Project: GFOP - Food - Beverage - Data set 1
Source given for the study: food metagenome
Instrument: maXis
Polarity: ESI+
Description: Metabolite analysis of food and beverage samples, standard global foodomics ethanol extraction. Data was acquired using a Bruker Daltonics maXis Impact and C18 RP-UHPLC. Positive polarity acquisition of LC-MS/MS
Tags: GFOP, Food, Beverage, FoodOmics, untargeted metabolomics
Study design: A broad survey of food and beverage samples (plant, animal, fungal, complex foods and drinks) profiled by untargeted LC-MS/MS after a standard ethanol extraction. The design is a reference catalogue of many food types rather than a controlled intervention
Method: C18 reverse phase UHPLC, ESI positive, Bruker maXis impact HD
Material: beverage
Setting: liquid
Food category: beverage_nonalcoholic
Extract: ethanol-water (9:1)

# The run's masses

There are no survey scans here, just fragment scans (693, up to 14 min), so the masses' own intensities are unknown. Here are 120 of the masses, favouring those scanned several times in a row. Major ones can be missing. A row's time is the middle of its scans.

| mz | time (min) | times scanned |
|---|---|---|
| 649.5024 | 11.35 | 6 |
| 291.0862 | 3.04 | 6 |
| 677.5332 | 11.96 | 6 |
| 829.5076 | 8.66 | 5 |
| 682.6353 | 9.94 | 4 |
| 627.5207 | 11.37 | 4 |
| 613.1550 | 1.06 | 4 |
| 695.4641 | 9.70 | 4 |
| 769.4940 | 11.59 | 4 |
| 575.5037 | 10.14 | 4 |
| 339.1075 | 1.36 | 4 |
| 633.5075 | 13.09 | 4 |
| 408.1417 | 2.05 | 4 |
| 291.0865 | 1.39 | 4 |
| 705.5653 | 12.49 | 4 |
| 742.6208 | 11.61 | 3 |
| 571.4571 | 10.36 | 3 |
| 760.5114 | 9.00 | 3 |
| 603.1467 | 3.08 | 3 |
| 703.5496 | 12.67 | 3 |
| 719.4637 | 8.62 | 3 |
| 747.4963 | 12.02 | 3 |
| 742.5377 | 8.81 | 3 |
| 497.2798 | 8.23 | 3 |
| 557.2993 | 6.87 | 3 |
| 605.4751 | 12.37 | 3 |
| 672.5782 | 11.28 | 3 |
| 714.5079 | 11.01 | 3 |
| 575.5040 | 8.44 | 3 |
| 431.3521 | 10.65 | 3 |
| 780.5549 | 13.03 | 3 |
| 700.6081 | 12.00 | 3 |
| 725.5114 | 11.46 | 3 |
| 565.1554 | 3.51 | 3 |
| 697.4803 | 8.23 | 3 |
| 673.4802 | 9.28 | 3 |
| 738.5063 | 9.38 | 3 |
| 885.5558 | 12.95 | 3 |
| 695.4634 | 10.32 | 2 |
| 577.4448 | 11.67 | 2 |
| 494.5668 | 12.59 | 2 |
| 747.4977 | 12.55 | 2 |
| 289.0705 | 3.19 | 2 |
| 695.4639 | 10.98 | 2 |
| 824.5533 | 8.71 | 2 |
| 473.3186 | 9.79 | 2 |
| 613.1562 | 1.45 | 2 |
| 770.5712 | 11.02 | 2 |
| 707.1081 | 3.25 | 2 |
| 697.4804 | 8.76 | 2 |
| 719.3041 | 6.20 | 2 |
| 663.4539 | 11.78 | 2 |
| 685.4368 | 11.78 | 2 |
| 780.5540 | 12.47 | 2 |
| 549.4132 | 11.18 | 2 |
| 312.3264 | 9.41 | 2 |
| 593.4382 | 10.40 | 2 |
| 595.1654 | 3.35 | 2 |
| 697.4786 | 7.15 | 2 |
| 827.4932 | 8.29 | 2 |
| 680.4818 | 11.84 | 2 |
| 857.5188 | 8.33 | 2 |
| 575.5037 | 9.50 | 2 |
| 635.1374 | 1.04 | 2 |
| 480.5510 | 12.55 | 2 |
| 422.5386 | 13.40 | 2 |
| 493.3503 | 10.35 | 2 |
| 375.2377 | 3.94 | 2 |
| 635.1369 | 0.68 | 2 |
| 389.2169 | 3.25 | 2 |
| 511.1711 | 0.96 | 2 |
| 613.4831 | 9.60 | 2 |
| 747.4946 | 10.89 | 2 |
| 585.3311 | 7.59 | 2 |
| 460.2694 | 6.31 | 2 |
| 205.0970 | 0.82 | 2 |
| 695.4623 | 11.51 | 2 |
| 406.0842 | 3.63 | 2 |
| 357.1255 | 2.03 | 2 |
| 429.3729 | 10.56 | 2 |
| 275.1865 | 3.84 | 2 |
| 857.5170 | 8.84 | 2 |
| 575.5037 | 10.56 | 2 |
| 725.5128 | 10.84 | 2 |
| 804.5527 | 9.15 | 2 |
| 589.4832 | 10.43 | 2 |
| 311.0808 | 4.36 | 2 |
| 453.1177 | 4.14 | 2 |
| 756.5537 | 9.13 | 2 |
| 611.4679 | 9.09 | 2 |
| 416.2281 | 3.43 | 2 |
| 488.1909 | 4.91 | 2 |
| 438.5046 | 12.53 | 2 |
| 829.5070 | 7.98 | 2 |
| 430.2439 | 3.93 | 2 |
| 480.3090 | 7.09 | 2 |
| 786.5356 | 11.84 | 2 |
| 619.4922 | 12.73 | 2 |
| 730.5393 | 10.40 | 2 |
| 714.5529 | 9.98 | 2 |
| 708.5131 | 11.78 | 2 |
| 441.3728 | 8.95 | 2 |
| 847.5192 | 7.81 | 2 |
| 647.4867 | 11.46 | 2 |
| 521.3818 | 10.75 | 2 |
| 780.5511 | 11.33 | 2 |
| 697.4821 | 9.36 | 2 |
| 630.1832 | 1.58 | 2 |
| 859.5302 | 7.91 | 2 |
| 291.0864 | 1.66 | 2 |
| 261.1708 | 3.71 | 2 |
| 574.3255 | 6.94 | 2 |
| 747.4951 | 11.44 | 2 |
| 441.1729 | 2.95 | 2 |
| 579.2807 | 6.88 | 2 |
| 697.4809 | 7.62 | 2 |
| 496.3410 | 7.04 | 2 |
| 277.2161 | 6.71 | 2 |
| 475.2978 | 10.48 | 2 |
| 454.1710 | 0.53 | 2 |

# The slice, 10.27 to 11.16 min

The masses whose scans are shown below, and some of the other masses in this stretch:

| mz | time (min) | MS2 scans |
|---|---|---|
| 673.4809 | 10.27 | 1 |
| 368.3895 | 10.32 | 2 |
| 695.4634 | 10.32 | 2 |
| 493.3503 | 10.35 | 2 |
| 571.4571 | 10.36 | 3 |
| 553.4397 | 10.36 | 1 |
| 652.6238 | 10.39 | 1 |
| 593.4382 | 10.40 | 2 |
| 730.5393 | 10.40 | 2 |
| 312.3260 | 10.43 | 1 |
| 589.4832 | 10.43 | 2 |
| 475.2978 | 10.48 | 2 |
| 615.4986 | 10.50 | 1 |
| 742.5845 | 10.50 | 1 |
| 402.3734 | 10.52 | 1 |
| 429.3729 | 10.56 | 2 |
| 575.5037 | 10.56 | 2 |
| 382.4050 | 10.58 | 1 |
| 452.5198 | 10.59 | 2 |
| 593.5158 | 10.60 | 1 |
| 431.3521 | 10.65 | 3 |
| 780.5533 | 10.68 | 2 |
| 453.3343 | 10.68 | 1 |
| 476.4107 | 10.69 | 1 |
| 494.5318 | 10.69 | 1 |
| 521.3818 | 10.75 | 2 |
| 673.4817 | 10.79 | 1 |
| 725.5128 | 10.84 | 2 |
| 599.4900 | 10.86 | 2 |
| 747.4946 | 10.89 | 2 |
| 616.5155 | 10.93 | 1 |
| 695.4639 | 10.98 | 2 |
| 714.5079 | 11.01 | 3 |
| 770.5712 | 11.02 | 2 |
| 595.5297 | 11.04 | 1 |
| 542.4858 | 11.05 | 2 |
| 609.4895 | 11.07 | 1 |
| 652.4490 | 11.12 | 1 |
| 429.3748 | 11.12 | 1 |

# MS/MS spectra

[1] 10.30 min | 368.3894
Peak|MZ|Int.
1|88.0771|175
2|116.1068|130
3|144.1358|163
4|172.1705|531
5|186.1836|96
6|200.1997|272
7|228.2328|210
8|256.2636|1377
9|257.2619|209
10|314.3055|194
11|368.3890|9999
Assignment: Ion formula C24H50NO+; adduct and structure open. A better scan would help confirm this.
Peak assignments:
368.3890 = precursor
256.2636 = C16H34NO+ loss of C8H16
228.2328 = C14H30NO+ loss of C10H20
200.1997 = C12H26NO+ loss of C12H24
116.1068 = C6H14NO+

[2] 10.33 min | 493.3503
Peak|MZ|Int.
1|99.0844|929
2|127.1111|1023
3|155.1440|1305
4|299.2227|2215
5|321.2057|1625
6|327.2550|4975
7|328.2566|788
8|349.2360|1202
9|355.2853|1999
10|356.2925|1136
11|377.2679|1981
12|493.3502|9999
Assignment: Ion formula C27H50NaO6+; adduct and structure open. A better scan would help confirm this.

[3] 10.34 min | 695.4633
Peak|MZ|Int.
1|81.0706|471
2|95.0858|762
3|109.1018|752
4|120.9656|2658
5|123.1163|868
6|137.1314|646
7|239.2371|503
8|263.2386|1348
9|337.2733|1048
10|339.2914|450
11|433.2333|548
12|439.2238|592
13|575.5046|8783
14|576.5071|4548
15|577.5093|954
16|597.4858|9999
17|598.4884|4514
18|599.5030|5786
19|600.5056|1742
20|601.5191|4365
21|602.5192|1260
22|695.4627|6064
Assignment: C37H69NaO8P+; most likely C37H69O8P as [M+Na]+. No structure assigned.

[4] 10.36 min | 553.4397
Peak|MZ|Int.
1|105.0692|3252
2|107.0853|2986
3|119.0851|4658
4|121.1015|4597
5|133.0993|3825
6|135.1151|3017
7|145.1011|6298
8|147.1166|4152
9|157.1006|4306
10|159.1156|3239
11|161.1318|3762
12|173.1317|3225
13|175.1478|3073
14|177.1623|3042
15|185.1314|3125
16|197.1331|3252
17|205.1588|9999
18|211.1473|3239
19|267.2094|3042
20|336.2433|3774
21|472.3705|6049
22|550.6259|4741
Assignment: Ranked ion formulas (unconfirmed): C40H57O+ 0.53. If C40H57O+: fragment formulas: 267.2094 C20H27+, 211.1473 C16H19+, 205.1588 C14H21O+, 185.1314 C14H17+, 175.1478 C13H19+, 173.1317 C13H17+, 161.1318 C12H17+, 159.1156 C12H15+, 157.1006 C12H13+, 147.1166 C11H15+, 145.1011 C11H13+, 121.1015 C9H13+, 119.0851 C9H11+, 107.0853 C8H11+, 105.0692 C8H9+. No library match.

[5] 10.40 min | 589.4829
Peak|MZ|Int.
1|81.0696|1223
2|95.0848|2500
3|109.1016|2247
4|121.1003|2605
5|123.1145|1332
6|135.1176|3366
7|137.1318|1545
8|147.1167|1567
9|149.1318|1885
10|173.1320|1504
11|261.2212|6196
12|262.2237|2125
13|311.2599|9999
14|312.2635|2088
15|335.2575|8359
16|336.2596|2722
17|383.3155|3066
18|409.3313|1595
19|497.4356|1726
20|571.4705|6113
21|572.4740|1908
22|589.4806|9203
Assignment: Ion formula C37H65O5+; adduct and structure open. Class: Glycerolipids.
Peak assignments:
589.4806 = precursor
571.4705 = C37H63O4+ loss of H2O
497.4356 = C34H57O2+ loss of C3H8O3
409.3313 = C25H45O4+ loss of C12H20O
383.3155 = C23H43O4+
335.2575 = C21H35O3+
261.2212 = C18H29O+
173.1320 = C13H17+
149.1318 = C11H17+
147.1167 = C11H15+
137.1318 = C10H17+
121.1003 = C9H13+
109.1016 = C8H13+
95.0848 = C7H11+
81.0696 = C6H9+

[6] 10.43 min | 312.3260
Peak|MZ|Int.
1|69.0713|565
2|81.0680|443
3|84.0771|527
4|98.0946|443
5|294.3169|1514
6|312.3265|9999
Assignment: Ion formula C20H42NO+; adduct and structure open.

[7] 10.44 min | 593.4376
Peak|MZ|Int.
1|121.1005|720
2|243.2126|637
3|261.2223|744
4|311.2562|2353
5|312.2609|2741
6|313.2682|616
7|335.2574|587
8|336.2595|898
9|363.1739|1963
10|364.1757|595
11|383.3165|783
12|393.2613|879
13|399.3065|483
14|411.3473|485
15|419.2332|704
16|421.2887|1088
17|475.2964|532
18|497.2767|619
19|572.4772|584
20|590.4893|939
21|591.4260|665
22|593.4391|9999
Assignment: Best ion formula, uncertain: C33H62NaO7+. A better scan would help confirm this.

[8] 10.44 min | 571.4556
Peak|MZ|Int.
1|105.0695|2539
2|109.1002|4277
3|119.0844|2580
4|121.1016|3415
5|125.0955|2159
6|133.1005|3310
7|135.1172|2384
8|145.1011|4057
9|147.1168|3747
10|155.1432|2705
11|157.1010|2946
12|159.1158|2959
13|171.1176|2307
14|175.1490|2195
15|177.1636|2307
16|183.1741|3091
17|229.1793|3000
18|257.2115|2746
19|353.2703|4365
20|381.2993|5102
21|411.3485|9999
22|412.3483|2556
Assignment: Best ion formula, uncertain: C33H63O7+. A better scan would help confirm this.
Peak assignments:
381.2993 = C23H41O4+ loss of C10H22O3
257.2115 = C15H29O3+
229.1793 = C13H25O3+
183.1741 = C12H23O+
177.1636 = C13H21+
159.1158 = C12H15+
157.1010 = C12H13+
155.1432 = C10H19O+
147.1168 = C11H15+
145.1011 = C11H13+
135.1172 = C10H15+
133.1005 = C10H13+
125.0955 = C8H13O+
121.1016 = C9H13+
119.0844 = C9H11+
109.1002 = C8H13+
105.0695 = C8H9+

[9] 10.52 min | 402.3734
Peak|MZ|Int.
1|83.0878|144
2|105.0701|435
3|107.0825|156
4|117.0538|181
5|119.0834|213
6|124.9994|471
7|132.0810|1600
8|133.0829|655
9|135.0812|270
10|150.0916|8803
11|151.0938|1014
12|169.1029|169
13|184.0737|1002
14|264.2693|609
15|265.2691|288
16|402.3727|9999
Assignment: Best ion formula, uncertain: C27H48NO+. A better scan would help confirm this.
Peak assignments:
402.3727 = precursor
264.2693 = C18H34N+ loss of C9H14O
150.0916 = C9H12NO+
132.0810 = C9H10N+
105.0701 = C8H9+

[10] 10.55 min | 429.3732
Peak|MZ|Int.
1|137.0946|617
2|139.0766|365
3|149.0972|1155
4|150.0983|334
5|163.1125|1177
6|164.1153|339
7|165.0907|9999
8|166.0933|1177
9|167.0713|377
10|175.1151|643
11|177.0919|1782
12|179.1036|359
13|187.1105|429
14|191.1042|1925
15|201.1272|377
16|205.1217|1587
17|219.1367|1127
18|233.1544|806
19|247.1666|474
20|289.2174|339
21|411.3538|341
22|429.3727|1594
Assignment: Ion formula C29H49O2+; adduct and structure open. A better scan would help confirm this.
Peak assignments:
429.3727 = precursor
219.1367 = C14H19O2+
205.1217 = C13H17O2+
187.1105 = C13H15O+
165.0907 = C10H13O2+

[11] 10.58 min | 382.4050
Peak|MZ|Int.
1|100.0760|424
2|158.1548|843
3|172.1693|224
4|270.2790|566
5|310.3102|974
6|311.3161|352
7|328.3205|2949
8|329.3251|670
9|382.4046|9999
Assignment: Ion formula C25H52NO+; adduct and structure open. A better scan would help confirm this.

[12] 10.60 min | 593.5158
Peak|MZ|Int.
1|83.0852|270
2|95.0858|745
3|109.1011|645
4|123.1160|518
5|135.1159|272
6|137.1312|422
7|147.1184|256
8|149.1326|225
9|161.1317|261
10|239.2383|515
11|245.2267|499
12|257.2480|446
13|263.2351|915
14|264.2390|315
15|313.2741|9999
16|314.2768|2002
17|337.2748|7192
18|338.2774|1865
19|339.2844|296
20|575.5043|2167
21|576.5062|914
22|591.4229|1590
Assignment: Best ion formula, uncertain: C37H69O5+.

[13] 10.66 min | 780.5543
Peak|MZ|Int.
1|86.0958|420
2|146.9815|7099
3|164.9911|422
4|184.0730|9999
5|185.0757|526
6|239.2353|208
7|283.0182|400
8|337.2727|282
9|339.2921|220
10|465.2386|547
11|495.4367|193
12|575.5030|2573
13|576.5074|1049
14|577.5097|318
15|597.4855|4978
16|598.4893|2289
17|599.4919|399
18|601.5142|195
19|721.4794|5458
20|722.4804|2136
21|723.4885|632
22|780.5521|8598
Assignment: Best ion formula, uncertain: C42H80NNaO8P+. Class: Glycerophospholipids.
Peak assignments:
780.5521 = precursor
723.4885 = C39H73NaO8P+ loss of C3H7N
721.4794 = C39H71NaO8P+ loss of C3H9N
575.5030 = C37H67O4+
465.2386 = C23H39NaO6P+
164.9911 = C2H7NaO5P+
146.9815 = C2H5NaO4P+
86.0958 = C5H12N+

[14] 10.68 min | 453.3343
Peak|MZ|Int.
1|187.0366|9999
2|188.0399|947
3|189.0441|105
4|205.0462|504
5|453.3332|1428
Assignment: Best ion formula, uncertain: C28H46NaO3+.
Peak assignments:
453.3332 = precursor
187.0366 = C9H8NaO3+
Candidates for C28H46O3 [M+Na]+, with the chance of each:
Cc1c(O)cc2c(c1C=O)OC(C)(CCCC(C)CCCC(C)CCCC(C)C)CC2 0.11
Cc1cc(O)c(C=O)c2c1OC(C)(CCCC(C)CCCC(C)CCCC(C)C)CC2 0.10
CC(=O)c1c(O)ccc2c1OC(C)(CCCC(C)CCCC(C)CCCC(C)C)CC2 0.06
CC(=O)c1cc2c(cc1O)OC(C)(CCCC(C)CCCC(C)CCCC(C)C)CC2 0.04
none of these 0.69

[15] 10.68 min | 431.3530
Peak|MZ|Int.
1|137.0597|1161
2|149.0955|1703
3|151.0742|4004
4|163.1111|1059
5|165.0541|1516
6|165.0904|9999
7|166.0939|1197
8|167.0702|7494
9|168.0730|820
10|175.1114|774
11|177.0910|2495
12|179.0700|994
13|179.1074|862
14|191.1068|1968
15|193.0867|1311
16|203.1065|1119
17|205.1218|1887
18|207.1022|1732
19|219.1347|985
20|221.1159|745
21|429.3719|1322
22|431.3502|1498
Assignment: Best ion formula, uncertain: C28H47O3+. A better scan would help confirm this.
Peak assignments:
431.3502 = precursor
221.1159 = C13H17O3+
205.1218 = C13H17O2+
203.1065 = C13H15O2+
191.1068 = C12H15O2+
179.0700 = C10H11O3+
177.0910 = C11H13O2+
175.1114 = C12H15O+
167.0702 = C9H11O3+
165.0904 = C10H13O2+
165.0541 = C9H9O3+
163.1111 = C11H15O+
151.0742 = C9H11O2+
149.0955 = C10H13O+
137.0597 = C8H9O2+
Candidates for C28H46O3 [M+H]+, with the chance of each:
CC1=C(C)C2=C(CCC(C)(CCCC(C)CCCC(C)CCCC(C)C)O2)C(=O)C1=O 0.07
CC(=CCC1=C(O)C(C)=C(C)C(=O)C1=O)CCCC(C)CCCC(C)CCCC(C)C 0.04
Cc1c(O)cc2c(c1C)OC(C)(CCCC(C)CCCC(C)CCCC(C)C)CC2=O 0.03
none of these 0.86

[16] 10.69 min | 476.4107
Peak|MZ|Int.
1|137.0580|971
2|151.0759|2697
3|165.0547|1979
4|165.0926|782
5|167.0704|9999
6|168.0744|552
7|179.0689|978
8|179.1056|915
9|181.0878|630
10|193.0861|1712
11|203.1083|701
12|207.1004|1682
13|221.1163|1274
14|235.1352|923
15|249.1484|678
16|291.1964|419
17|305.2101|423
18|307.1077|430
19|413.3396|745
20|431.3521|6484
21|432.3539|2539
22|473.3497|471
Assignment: Neutral losses: C2H7N to 431.3521. Ranked ion formulas (unconfirmed): C30H54NO3+ 0.71. Top candidate: [M+H]+ of C30H53NO3. If C30H54NO3+: fragment formulas: 431.3521 C28H47O3+, 413.3396 C28H45O2+, 305.2101 C19H29O3+, 291.1964 C18H27O3+, 249.1484 C15H21O3+, 221.1163 C13H17O3+, 207.1004 C12H15O3+, 193.0861 C11H13O3+, 179.1056 C11H15O2+, 179.0689 C10H11O3+, 167.0704 C9H11O3+, 165.0547 C9H9O3+, 151.0759 C9H11O2+. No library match.

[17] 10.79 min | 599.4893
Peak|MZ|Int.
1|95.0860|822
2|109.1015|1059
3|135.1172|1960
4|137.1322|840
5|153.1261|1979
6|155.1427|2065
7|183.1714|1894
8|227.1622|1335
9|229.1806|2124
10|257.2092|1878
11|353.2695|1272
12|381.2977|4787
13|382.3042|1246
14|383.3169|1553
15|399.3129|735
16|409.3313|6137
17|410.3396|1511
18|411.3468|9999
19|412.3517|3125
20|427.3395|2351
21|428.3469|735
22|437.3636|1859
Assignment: Best ion formula, uncertain: C35H67O7+.
Peak assignments:
437.3636 = C27H49O4+ loss of C8H18O3
427.3395 = C25H47O5+ loss of C10H20O2
411.3468 = C25H47O4+ loss of C10H20O3
409.3313 = C25H45O4+ loss of C10H22O3
381.2977 = C23H41O4+
353.2695 = C21H37O4+
257.2092 = C15H29O3+
155.1427 = C10H19O+
153.1261 = C10H17O+
137.1322 = C10H17+
135.1172 = C10H15+
109.1015 = C8H13+
95.0860 = C7H11+

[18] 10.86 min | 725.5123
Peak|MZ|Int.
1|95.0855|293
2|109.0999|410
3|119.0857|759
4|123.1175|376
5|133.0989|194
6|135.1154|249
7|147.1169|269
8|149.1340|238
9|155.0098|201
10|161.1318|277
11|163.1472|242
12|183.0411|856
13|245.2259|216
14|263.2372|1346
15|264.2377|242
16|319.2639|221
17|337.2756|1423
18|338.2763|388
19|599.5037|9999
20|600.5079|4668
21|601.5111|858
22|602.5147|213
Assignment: C41H74O8P+; most likely C41H73O8P as [M+H]+. No structure assigned.
Peak assignments:
599.5037 = C39H67O4+ loss of C2H7O4P
263.2372 = C18H31O+
183.0411 = C5H12O5P+
119.0857 = C9H11+

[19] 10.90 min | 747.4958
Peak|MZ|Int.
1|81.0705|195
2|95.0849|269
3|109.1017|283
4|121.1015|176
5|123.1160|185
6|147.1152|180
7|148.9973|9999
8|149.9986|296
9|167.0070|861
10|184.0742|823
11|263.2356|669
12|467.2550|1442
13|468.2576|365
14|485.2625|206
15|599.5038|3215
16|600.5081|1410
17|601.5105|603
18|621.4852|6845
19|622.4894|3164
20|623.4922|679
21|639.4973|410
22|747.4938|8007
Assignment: Comes out with scan 18, and the two masses fit one molecule, C41H73O8P, as [M+H]+ there and [M+Na]+ here. [M+Na]+ of C41H73O8P; a weak lead is CCCCCC=CCC=CCCCCCCCC(=O)OCC(COP(=O)(O)OCC)OC(=O)CCCCCCCC=CCC=CCCCCC or something close to it. Class: Glycerophospholipids.
Peak assignments:
747.4938 = precursor
599.5038 = C39H67O4+ loss of C2H6NaO4P
467.2550 = C25H40O6P+
263.2356 = C18H31O+
167.0070 = C2H9NaO5P+
148.9973 = C2H7NaO4P+

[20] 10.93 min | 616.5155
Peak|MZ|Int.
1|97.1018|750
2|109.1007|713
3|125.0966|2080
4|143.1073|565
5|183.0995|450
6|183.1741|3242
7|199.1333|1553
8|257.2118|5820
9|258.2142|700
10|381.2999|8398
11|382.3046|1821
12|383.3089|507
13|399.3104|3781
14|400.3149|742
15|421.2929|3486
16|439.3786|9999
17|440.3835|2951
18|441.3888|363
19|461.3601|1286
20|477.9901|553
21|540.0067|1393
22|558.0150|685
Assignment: Best ion formula, uncertain: C35H70NO7+.
Peak assignments:
439.3786 = C27H51O4+ loss of C8H19NO3
399.3104 = C23H43O5+
257.2118 = C15H29O3+
199.1333 = C11H19O3+
183.1741 = C12H23O+
143.1073 = C8H15O2+
125.0966 = C8H13O+
109.1007 = C8H13+
97.1018 = C7H13+

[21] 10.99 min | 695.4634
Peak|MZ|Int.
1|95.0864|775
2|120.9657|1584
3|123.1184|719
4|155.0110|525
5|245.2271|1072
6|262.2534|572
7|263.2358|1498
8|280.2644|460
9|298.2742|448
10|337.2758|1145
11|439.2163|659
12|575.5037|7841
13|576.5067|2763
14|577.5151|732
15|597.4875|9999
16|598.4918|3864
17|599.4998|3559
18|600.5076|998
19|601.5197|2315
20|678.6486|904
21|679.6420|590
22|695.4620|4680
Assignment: Ion formula C37H69NaO8P+; adduct and structure open. A better scan would help confirm this.

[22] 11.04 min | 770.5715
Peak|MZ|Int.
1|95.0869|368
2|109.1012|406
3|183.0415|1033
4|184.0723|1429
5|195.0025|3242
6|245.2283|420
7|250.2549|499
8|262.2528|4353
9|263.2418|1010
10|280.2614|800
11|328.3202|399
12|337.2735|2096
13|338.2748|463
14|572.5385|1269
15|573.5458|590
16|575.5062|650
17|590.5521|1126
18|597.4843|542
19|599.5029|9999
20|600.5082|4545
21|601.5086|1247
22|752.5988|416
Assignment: Best ion formula, uncertain: C43H81NO8P+.
Peak assignments:
599.5029 = C39H67O4+
597.4843 = C32H70O7P+ loss of C11H11NO
590.5521 = C38H72NO3+ loss of C5H9O5P
573.5458 = C35H73O5+ loss of C8H8NO3P
572.5385 = C38H70NO2+ loss of C5H11O6P
337.2735 = C21H37O3+
262.2528 = C18H32N+
184.0723 = C5H15NO4P+
183.0415 = C5H12O5P+
109.1012 = C8H13+

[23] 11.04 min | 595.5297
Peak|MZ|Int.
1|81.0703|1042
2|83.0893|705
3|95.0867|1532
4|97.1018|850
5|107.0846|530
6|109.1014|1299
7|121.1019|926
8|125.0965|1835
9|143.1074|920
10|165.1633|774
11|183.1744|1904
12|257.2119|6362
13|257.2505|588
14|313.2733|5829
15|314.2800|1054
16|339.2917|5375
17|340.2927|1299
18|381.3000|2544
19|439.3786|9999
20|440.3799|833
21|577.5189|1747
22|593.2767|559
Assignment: Best ion formula, uncertain: C37H71O5+.
Peak assignments:
577.5189 = C37H69O4+ loss of H2O
439.3786 = C27H51O4+ loss of C10H20O
381.3000 = C23H41O4+
313.2733 = C19H37O3+
257.2119 = C15H29O3+
183.1744 = C12H23O+
165.1633 = C12H21+
125.0965 = C8H13O+
109.1014 = C8H13+
107.0846 = C8H11+
97.1018 = C7H13+
81.0703 = C6H9+

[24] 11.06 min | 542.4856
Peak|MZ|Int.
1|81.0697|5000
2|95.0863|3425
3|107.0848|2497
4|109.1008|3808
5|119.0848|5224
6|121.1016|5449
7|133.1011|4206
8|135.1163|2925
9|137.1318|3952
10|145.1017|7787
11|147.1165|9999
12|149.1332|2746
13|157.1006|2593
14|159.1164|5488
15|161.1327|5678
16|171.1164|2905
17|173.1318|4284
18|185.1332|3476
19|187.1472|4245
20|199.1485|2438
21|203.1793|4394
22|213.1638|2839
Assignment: Small ions: 173.1318 C13H17+, 171.1164 C13H15+, 161.1327 C12H17+, 159.1164 C12H15+, 157.1006 C12H13+, 147.1165 C11H15+, 137.1318 C10H17+, 135.1163 C10H15+, 133.1011 C10H13+, 121.1016 C9H13+, 119.0848 C9H11+, 109.1008 C8H13+, 107.0848 C8H11+, 81.0697 C6H9+. Formula: undetermined. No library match.

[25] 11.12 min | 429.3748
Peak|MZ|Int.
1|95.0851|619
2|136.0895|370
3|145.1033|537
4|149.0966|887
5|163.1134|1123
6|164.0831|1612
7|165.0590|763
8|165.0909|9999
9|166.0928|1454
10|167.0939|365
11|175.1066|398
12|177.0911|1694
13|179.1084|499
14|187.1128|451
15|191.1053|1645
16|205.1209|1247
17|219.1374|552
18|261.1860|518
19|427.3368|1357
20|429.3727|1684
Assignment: Best ion formula, uncertain: C29H49O2+. A better scan would help confirm this.
Peak assignments:
429.3727 = precursor
219.1374 = C14H19O2+
205.1209 = C13H17O2+
191.1053 = C12H15O2+
177.0911 = C11H13O2+
165.0909 = C10H13O2+
164.0831 = C10H12O2+•
149.0966 = C10H13O+
95.0851 = C7H11+
Candidates for C29H48O2 [M+H]+, with the chance of each:
C=C(C)CCCC(C)CCCC(C)CCCC1(C)CCc2c(C)c(O)c(C)c(C)c2O1 0.28
none of these 0.72

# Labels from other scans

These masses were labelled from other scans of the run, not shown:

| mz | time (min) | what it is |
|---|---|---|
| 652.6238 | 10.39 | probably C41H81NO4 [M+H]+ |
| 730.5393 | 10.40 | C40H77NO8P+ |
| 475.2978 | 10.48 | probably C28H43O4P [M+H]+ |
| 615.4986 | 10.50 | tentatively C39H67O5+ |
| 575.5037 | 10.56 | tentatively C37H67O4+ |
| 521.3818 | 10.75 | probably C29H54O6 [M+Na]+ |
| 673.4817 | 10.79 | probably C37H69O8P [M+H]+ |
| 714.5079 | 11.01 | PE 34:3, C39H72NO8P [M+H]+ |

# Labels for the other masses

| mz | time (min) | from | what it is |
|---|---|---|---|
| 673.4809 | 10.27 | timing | probably [M+H]+ of the molecule that gives 695.4634 (C37H69O8P) |
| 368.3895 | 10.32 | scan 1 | probably C24H50NO+ |
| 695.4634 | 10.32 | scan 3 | probably C37H69O8P [M+Na]+ |
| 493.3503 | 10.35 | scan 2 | probably C27H50NaO6+ |
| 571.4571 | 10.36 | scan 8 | tentatively C33H63O7+ |
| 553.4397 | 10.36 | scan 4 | unknown |
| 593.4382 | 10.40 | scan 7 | tentatively C33H62NaO7+ |
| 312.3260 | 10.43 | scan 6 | probably C20H42NO+ |
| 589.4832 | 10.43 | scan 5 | C37H65O5+ |
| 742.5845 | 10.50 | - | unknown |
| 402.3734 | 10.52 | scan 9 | tentatively C27H48NO+ |
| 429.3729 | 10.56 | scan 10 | probably C29H49O2+ |
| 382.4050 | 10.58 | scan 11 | probably C25H52NO+ |
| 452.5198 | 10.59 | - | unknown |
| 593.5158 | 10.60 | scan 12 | tentatively C37H69O5+ |
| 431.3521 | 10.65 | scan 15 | tentatively C28H47O3+ |
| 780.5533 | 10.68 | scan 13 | tentatively C42H80NNaO8P+ |
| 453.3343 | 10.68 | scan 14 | tentatively C28H46NaO3+ |
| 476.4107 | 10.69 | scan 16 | unknown |
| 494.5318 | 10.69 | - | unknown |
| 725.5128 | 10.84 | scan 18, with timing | probably [M+H]+ of the molecule that gives 747.4946 (C41H73O8P) |
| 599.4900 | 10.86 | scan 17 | tentatively C35H67O7+ |
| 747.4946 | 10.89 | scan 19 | tentatively CCCCCC=CCC=CCCCCCCCC(=O)OCC(COP(=O)(O)OCC)OC(=O)CCCCCCCC=CCC=CCCCCC or an isomer, C41H73O8P [M+Na]+ |
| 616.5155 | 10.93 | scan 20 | tentatively C35H70NO7+ |
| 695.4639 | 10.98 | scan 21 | probably C37H69NaO8P+ |
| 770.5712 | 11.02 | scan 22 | tentatively C43H81NO8P+ |
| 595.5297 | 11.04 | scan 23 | tentatively C37H71O5+ |
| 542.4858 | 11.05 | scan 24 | unknown |
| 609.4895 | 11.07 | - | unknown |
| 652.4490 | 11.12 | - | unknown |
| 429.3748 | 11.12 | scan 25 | tentatively C29H49O2+ |

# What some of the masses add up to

- At 10.32 min, 2 masses probably come from one molecule, C37H69O8P: 695.4634 [M+Na]+ and 673.4809 [M+H]+.
- At 10.89 min, 2 masses probably come from one molecule, tentatively CCCCCC=CCC=CCCCCCCCC(=O)OCC(COP(=O)(O)OCC)OC(=O)CCCCCCCC=CCC=CCCCCC or an isomer (C41H73O8P): 747.4946 [M+Na]+ and 725.5128 [M+H]+.